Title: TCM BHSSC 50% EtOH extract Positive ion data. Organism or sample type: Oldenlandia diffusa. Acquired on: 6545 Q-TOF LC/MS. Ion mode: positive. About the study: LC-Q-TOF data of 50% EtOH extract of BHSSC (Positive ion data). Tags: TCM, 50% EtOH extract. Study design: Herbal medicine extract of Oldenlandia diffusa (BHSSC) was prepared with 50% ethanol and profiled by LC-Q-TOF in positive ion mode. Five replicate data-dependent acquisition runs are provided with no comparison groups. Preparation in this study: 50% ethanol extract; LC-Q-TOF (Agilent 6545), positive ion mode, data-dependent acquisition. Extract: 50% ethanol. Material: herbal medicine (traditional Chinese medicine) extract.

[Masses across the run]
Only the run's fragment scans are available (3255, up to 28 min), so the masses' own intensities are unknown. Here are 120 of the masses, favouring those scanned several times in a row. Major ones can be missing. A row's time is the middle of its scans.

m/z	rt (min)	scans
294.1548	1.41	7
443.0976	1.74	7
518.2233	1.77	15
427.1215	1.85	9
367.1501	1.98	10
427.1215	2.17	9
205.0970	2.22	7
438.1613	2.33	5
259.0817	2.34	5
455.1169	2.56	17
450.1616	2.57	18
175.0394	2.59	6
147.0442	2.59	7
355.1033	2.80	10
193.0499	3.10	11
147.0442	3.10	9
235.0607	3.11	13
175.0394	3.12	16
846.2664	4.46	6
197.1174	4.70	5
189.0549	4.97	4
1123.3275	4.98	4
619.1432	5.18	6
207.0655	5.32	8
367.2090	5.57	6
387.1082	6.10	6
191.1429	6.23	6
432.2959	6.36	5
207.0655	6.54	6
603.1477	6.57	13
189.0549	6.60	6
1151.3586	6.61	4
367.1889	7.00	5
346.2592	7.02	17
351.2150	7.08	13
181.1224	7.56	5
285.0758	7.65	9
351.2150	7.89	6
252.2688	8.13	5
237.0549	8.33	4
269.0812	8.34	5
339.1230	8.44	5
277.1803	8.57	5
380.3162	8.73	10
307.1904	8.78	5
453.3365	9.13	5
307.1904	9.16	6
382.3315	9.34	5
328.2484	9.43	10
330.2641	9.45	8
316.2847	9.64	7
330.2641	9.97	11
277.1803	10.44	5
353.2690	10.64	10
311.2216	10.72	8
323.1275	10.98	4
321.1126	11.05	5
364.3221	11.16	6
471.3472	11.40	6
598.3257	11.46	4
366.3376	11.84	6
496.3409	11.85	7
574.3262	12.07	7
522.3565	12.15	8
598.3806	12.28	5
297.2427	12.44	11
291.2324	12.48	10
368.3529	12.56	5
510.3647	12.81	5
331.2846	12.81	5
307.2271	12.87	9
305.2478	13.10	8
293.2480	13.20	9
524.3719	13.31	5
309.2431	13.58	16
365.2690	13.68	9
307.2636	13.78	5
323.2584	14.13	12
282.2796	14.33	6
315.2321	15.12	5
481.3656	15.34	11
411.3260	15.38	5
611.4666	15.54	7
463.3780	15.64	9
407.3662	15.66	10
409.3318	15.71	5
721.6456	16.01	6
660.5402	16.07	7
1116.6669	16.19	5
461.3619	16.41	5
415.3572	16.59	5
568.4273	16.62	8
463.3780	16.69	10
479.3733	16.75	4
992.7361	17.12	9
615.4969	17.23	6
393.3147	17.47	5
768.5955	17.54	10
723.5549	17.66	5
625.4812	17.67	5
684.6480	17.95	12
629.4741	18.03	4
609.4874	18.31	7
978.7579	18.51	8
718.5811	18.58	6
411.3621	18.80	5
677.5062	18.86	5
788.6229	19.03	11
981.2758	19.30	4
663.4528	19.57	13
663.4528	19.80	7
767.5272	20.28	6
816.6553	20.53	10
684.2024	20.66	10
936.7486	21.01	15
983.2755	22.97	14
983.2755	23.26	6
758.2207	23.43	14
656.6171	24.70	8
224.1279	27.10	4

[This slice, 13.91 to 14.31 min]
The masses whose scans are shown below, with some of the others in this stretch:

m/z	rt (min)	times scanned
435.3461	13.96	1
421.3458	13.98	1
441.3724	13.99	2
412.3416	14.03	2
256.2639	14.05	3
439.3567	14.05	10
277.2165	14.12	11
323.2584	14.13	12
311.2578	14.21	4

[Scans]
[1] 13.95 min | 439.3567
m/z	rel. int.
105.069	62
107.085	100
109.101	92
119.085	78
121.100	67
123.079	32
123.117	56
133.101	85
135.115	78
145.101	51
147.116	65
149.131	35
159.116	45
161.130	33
The ion is C30H47O2+. Estimated probability 1.00.
Peak assignments:
m/z 159.116 C12H15+
m/z 149.131 C11H17+
m/z 147.116 C11H15+
m/z 145.101 C11H13+
m/z 135.115 C10H15+
m/z 123.117 C9H15+
m/z 123.079 C8H11O+
m/z 119.085 C9H11+
m/z 109.101 C8H13+
m/z 107.085 C8H11+
m/z 105.069 C8H9+

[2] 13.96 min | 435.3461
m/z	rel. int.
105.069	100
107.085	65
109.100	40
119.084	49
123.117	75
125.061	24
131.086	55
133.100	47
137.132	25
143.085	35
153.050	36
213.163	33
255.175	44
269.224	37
The ion is C27H47O4+.

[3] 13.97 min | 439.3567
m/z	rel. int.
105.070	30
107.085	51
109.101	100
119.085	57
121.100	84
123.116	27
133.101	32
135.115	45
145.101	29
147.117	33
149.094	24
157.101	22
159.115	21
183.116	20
The ion is C30H47O2+. Estimated probability 1.00.
Peak assignments:
m/z 183.116 C14H15+
m/z 157.101 C12H13+
m/z 147.117 C11H15+
m/z 145.101 C11H13+
m/z 123.116 C9H15+
m/z 119.085 C9H11+
m/z 109.101 C8H13+
m/z 107.085 C8H11+
m/z 105.070 C8H9+

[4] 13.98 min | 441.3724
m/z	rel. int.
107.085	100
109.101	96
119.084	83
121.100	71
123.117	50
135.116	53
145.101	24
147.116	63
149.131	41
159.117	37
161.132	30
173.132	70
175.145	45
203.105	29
The ion is C30H49O2+. Estimated probability 1.00.
Peak assignments:
m/z 173.132 C13H17+
m/z 161.132 C12H17+
m/z 159.117 C12H15+
m/z 149.131 C11H17+
m/z 147.116 C11H15+
m/z 145.101 C11H13+
m/z 135.116 C10H15+
m/z 123.117 C9H15+
m/z 119.084 C9H11+
m/z 109.101 C8H13+
m/z 107.085 C8H11+

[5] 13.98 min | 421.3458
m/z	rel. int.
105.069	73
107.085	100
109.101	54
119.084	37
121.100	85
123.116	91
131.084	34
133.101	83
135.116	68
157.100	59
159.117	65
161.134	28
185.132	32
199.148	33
The ion is C30H45O+. This ion alone may not settle the call. Estimated probability 0.96.
Peak assignments:
m/z 199.148 C15H19+
m/z 185.132 C14H17+
m/z 159.117 C12H15+
m/z 157.100 C12H13+
m/z 135.116 C10H15+
m/z 123.116 C9H15+
m/z 109.101 C8H13+
m/z 107.085 C8H11+
m/z 105.069 C8H9+

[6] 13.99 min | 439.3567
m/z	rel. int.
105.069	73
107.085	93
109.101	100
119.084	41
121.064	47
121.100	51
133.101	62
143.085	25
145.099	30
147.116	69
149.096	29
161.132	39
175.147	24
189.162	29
The ion is C30H47O2+. Estimated probability 1.00.
Peak assignments:
m/z 189.162 C14H21+
m/z 175.147 C13H19+
m/z 161.132 C12H17+
m/z 149.096 C10H13O+
m/z 147.116 C11H15+
m/z 143.085 C11H11+
m/z 121.064 C8H9O+
m/z 109.101 C8H13+
m/z 107.085 C8H11+
m/z 105.069 C8H9+

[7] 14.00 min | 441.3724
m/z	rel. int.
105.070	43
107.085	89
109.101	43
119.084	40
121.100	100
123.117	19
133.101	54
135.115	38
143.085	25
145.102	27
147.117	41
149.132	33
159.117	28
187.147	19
The ion is C30H49O2+. Estimated probability 1.00.
Peak assignments:
m/z 187.147 C14H19+
m/z 159.117 C12H15+
m/z 149.132 C11H17+
m/z 147.117 C11H15+
m/z 145.102 C11H13+
m/z 143.085 C11H11+
m/z 123.117 C9H15+
m/z 109.101 C8H13+
m/z 107.085 C8H11+
m/z 105.070 C8H9+

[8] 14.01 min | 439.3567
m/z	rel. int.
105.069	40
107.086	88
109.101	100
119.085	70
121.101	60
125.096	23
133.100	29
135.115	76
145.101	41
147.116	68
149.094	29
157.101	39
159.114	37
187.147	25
The ion is C30H47O2+. Estimated probability 1.00.
Peak assignments:
m/z 187.147 C14H19+
m/z 157.101 C12H13+
m/z 147.116 C11H15+
m/z 145.101 C11H13+
m/z 125.096 C8H13O+
m/z 119.085 C9H11+
m/z 109.101 C8H13+
m/z 107.086 C8H11+
m/z 105.069 C8H9+

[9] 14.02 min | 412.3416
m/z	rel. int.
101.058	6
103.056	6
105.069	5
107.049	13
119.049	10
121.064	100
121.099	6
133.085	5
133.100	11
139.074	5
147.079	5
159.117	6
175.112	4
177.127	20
Formula candidates: C24H46NO4+, score 0.83. Under C24H46NO4+: peaks explained: 177.127 C12H17O+, 175.112 C12H15O+, 159.117 C12H15+, 139.074 C8H11O2+, 121.064 C8H9O+, 119.049 C8H7O+, 107.049 C7H7O+, 105.069 C8H9+, 101.058 C5H9O2+. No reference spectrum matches.

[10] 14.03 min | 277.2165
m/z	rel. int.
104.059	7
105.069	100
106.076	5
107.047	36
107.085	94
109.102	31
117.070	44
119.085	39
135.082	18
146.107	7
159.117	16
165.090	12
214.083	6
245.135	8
The ion is C18H29O2+. Estimated probability 1.00. Class: Prenol lipids.
Peak assignments:
m/z 165.090 C10H13O2+
m/z 159.117 C12H15+
m/z 119.085 C9H11+
m/z 117.070 C9H9+
m/z 107.085 C8H11+
m/z 105.069 C8H9+

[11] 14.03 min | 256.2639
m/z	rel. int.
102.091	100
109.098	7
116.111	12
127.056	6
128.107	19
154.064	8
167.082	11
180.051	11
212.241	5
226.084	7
Likely formula C16H33NO ([M+H]+, ion C16H34NO+). Estimated probability 0.72.
Peak assignments:
m/z 128.107 C7H14NO+
m/z 102.091 C5H12NO+

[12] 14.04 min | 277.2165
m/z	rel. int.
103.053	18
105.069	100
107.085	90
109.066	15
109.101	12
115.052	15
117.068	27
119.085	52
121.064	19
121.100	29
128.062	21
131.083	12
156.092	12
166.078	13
The ion is C18H29O2+. Estimated probability 1.00.
Peak assignments:
m/z 128.062 C10H8+•
m/z 121.064 C8H9O+
m/z 119.085 C9H11+
m/z 109.101 C8H13+
m/z 107.085 C8H11+
m/z 105.069 C8H9+

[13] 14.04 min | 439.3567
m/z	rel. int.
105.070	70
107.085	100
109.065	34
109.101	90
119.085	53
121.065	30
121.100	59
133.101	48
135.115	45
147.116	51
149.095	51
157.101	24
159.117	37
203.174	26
The ion is C30H47O2+. Estimated probability 1.00.
Peak assignments:
m/z 157.101 C12H13+
m/z 149.095 C10H13O+
m/z 147.116 C11H15+
m/z 135.115 C10H15+
m/z 121.065 C8H9O+
m/z 119.085 C9H11+
m/z 109.101 C8H13+
m/z 109.065 C7H9O+
m/z 107.085 C8H11+
m/z 105.070 C8H9+

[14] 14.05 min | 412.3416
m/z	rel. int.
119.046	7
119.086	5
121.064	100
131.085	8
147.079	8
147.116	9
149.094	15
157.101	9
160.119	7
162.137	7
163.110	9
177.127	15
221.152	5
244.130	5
Formula candidates: C24H46NO4+, score 0.65. Under C24H46NO4+: fragment formulas: 221.152 C14H21O2+, 177.127 C12H17O+, 163.110 C11H15O+, 157.101 C12H13+, 147.116 C11H15+, 147.079 C10H11O+, 131.085 C10H11+, 121.064 C8H9O+. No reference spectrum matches.

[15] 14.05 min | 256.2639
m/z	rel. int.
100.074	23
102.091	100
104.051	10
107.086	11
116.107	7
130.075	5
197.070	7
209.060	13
Ion formula probably C16H34NO+. Estimated probability 0.85.
Peak assignments:
m/z 116.107 C6H14NO+
m/z 102.091 C5H12NO+
Ranked candidates for C16H33NO [M+H]+:
N-(9-methyldecyl)pentanamide, CCCCC(=O)NCCCCCCCCC(C)C, p=11%
N-undecylpentanamide, CCCCCCCCCCCNC(=O)CCCC, p=4%
Palmitamide, CCCCCCCCCCCCCCCC(N)=O, p=4%
other, p=81%

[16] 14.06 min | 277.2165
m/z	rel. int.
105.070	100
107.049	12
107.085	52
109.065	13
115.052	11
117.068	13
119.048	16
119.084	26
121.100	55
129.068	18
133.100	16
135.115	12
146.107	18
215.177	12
The ion is C18H29O2+. Estimated probability 1.00. Class: Prenol lipids.
Peak assignments:
m/z 119.084 C9H11+
m/z 119.048 C8H7O+
m/z 109.065 C7H9O+
m/z 107.085 C8H11+
m/z 107.049 C7H7O+
m/z 105.070 C8H9+

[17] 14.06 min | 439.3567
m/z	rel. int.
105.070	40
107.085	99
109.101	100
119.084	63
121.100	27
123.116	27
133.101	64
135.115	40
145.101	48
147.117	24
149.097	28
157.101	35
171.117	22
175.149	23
The ion is C30H47O2+. Estimated probability 1.00.
Peak assignments:
m/z 175.149 C13H19+
m/z 171.117 C13H15+
m/z 157.101 C12H13+
m/z 147.117 C11H15+
m/z 145.101 C11H13+
m/z 123.116 C9H15+
m/z 119.084 C9H11+
m/z 109.101 C8H13+
m/z 107.085 C8H11+
m/z 105.070 C8H9+

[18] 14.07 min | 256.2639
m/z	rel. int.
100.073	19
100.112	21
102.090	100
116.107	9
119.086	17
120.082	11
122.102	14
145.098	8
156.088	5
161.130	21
Likely formula C16H33NO ([M+H]+, ion C16H34NO+). Estimated probability 0.72.
Peak assignments:
m/z 116.107 C6H14NO+
m/z 102.090 C5H12NO+
m/z 100.112 C6H14N+
Ranked candidates for C16H33NO [M+H]+:
N-(9-methyldecyl)pentanamide, CCCCC(=O)NCCCCCCCCC(C)C, p=8%
N-undecylpentanamide, CCCCCCCCCCCNC(=O)CCCC, p=4%
Palmitamide, CCCCCCCCCCCCCCCC(N)=O, p=4%
other, p=84%

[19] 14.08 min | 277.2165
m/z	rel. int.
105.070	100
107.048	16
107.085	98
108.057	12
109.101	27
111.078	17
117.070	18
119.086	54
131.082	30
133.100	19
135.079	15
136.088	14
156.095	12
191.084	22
The ion is C18H29O2+. Estimated probability 1.00.
Peak assignments:
m/z 136.088 C9H12O+•
m/z 135.079 C9H11O+
m/z 119.086 C9H11+
m/z 117.070 C9H9+
m/z 109.101 C8H13+
m/z 108.057 C7H8O+•
m/z 107.085 C8H11+
m/z 107.048 C7H7O+
m/z 105.070 C8H9+

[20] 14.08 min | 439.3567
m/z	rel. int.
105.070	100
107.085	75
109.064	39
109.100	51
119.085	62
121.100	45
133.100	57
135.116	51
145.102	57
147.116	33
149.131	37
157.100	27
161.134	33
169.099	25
The ion is C30H47O2+. Estimated probability 1.00.
Peak assignments:
m/z 157.100 C12H13+
m/z 149.131 C11H17+
m/z 147.116 C11H15+
m/z 145.102 C11H13+
m/z 135.116 C10H15+
m/z 119.085 C9H11+
m/z 109.064 C7H9O+
m/z 107.085 C8H11+
m/z 105.070 C8H9+

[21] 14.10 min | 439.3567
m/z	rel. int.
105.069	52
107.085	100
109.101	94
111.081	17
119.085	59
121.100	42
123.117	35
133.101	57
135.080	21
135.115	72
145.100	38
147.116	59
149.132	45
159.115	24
The ion is C30H47O2+. Estimated probability 1.00.
Peak assignments:
m/z 159.115 C12H15+
m/z 149.132 C11H17+
m/z 147.116 C11H15+
m/z 145.100 C11H13+
m/z 135.080 C9H11O+
m/z 123.117 C9H15+
m/z 119.085 C9H11+
m/z 111.081 C7H11O+
m/z 109.101 C8H13+
m/z 107.085 C8H11+
m/z 105.069 C8H9+

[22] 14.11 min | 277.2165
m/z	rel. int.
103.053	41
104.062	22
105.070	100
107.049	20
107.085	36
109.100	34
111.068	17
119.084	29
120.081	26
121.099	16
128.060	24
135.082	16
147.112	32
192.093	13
Formula candidates: C18H29O2+, score 0.71. Under C18H29O2+: fragment formulas: 119.084 C9H11+, 109.100 C8H13+, 107.085 C8H11+, 107.049 C7H7O+, 105.070 C8H9+, 103.053 C8H7+. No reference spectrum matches.

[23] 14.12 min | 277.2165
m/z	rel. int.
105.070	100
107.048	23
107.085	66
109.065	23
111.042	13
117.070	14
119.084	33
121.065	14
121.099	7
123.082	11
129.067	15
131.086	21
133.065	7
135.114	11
The ion is C18H29O2+. Estimated probability 1.00. Class: Prenol lipids.
Peak assignments:
m/z 133.065 C9H9O+
m/z 131.086 C10H11+
m/z 121.065 C8H9O+
m/z 119.084 C9H11+
m/z 117.070 C9H9+
m/z 109.065 C7H9O+
m/z 107.085 C8H11+
m/z 107.048 C7H7O+
m/z 105.070 C8H9+

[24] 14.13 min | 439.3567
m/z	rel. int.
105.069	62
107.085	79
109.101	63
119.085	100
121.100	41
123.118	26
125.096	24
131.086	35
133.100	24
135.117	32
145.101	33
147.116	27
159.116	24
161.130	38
The ion is C30H47O2+. Estimated probability 1.00.
Peak assignments:
m/z 159.116 C12H15+
m/z 147.116 C11H15+
m/z 145.101 C11H13+
m/z 135.117 C10H15+
m/z 131.086 C10H11+
m/z 125.096 C8H13O+
m/z 119.085 C9H11+
m/z 109.101 C8H13+
m/z 107.085 C8H11+
m/z 105.069 C8H9+

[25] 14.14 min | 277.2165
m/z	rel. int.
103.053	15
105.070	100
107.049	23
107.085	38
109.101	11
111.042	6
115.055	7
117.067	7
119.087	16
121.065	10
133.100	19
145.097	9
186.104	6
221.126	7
The ion is C18H29O2+. Estimated probability 1.00. Class: Prenol lipids.
Peak assignments:
m/z 121.065 C8H9O+
m/z 109.101 C8H13+
m/z 107.085 C8H11+
m/z 107.049 C7H7O+
m/z 105.070 C8H9+
m/z 103.053 C8H7+

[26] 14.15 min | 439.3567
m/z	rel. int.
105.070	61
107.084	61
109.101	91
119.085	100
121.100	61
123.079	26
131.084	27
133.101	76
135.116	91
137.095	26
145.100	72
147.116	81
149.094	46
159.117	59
Small ions: 147.116 C11H15+, 145.100 C11H13+, 135.116 C10H15+, 119.085 C9H11+, 109.101 C8H13+, 107.084 C8H11+, 105.070 C8H9+. No formula scored well. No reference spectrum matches.

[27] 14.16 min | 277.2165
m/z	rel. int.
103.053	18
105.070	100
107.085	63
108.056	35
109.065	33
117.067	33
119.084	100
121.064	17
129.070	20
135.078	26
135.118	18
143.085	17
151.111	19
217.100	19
The ion is C18H29O2+. Estimated probability 1.00. Class: Prenol lipids.
Peak assignments:
m/z 151.111 C10H15O+
m/z 143.085 C11H11+
m/z 129.070 C10H9+
m/z 121.064 C8H9O+
m/z 119.084 C9H11+
m/z 109.065 C7H9O+
m/z 108.056 C7H8O+•
m/z 107.085 C8H11+
m/z 105.070 C8H9+

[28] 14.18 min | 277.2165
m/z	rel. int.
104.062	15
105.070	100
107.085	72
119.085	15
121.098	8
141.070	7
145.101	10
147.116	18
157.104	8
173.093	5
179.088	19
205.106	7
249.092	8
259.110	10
Likely formula C18H28O2 ([M+H]+, ion C18H29O2+). Estimated probability 0.87.
Peak assignments:
m/z 147.116 C11H15+
m/z 145.101 C11H13+
m/z 141.070 C11H9+
m/z 119.085 C9H11+
m/z 107.085 C8H11+
m/z 105.070 C8H9+
m/z 104.062 C8H8+•
Ranked candidates for C18H28O2 [M+H]+:
Bolandiol, CC12CCC3C4CCC(O)C=C4CCC3C1CCC2O, p=38%
19-Nor-5-androstenediol, CC12CCC3C4CCC(O)CC4=CCC3C1CCC2O, p=22%
17beta-hydroxy-5beta-estran-3-one, CC12CCC3C4CCC(=O)CC4CCC3C1CCC2O, p=10%
16-propyl-1-oxacyclohexadeca-10,12,14-trien-2-one, CCCC1C=CC=CC=CCCCCCCCC(=O)O1, p=6%
other, p=24%

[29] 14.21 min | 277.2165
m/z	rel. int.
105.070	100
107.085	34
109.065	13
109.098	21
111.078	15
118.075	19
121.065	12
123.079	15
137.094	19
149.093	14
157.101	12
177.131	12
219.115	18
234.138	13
Likely formula C18H28O2 ([M+H]+, ion C18H29O2+). Estimated probability 0.87.
Peak assignments:
m/z 123.079 C8H11O+
m/z 121.065 C8H9O+
m/z 109.065 C7H9O+
m/z 107.085 C8H11+
m/z 105.070 C8H9+
Ranked candidates for C18H28O2 [M+H]+:
Phenethyl decanoate, CCCCCCCCCC(=O)OCCc1ccccc1, p=38%
6,10,14-trimethylpentadeca-5,10,13-triene-2,12-dione, CC(=O)CCC=C(C)CCCC(C)=CC(=O)C=C(C)C, p=3%
other, p=59%

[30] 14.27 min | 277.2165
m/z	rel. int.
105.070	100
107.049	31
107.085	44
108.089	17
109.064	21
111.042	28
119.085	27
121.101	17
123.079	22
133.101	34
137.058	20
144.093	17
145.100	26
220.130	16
The ion is C18H29O2+. Estimated probability 1.00. Class: Prenol lipids.
Peak assignments:
m/z 145.100 C11H13+
m/z 144.093 C11H12+•
m/z 137.058 C8H9O2+
m/z 123.079 C8H11O+
m/z 119.085 C9H11+
m/z 109.064 C7H9O+
m/z 107.085 C8H11+
m/z 107.049 C7H7O+
m/z 105.070 C8H9+

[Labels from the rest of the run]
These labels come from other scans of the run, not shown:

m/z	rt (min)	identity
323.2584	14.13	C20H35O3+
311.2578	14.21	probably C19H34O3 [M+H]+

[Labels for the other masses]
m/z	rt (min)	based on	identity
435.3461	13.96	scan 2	probably C27H47O4+
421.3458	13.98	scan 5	probably C30H45O+
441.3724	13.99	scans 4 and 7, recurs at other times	C30H49O2+ (perhaps background, or a peak's tail)
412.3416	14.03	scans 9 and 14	not assigned
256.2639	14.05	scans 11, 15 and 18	probably C16H33NO [M+H]+
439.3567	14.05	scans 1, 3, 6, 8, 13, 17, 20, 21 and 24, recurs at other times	C30H47O2+ (perhaps background, or a peak's tail)
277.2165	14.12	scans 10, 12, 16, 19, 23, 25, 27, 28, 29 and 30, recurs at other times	probably C18H28O2 [M+H]+ (perhaps background, or a peak's tail)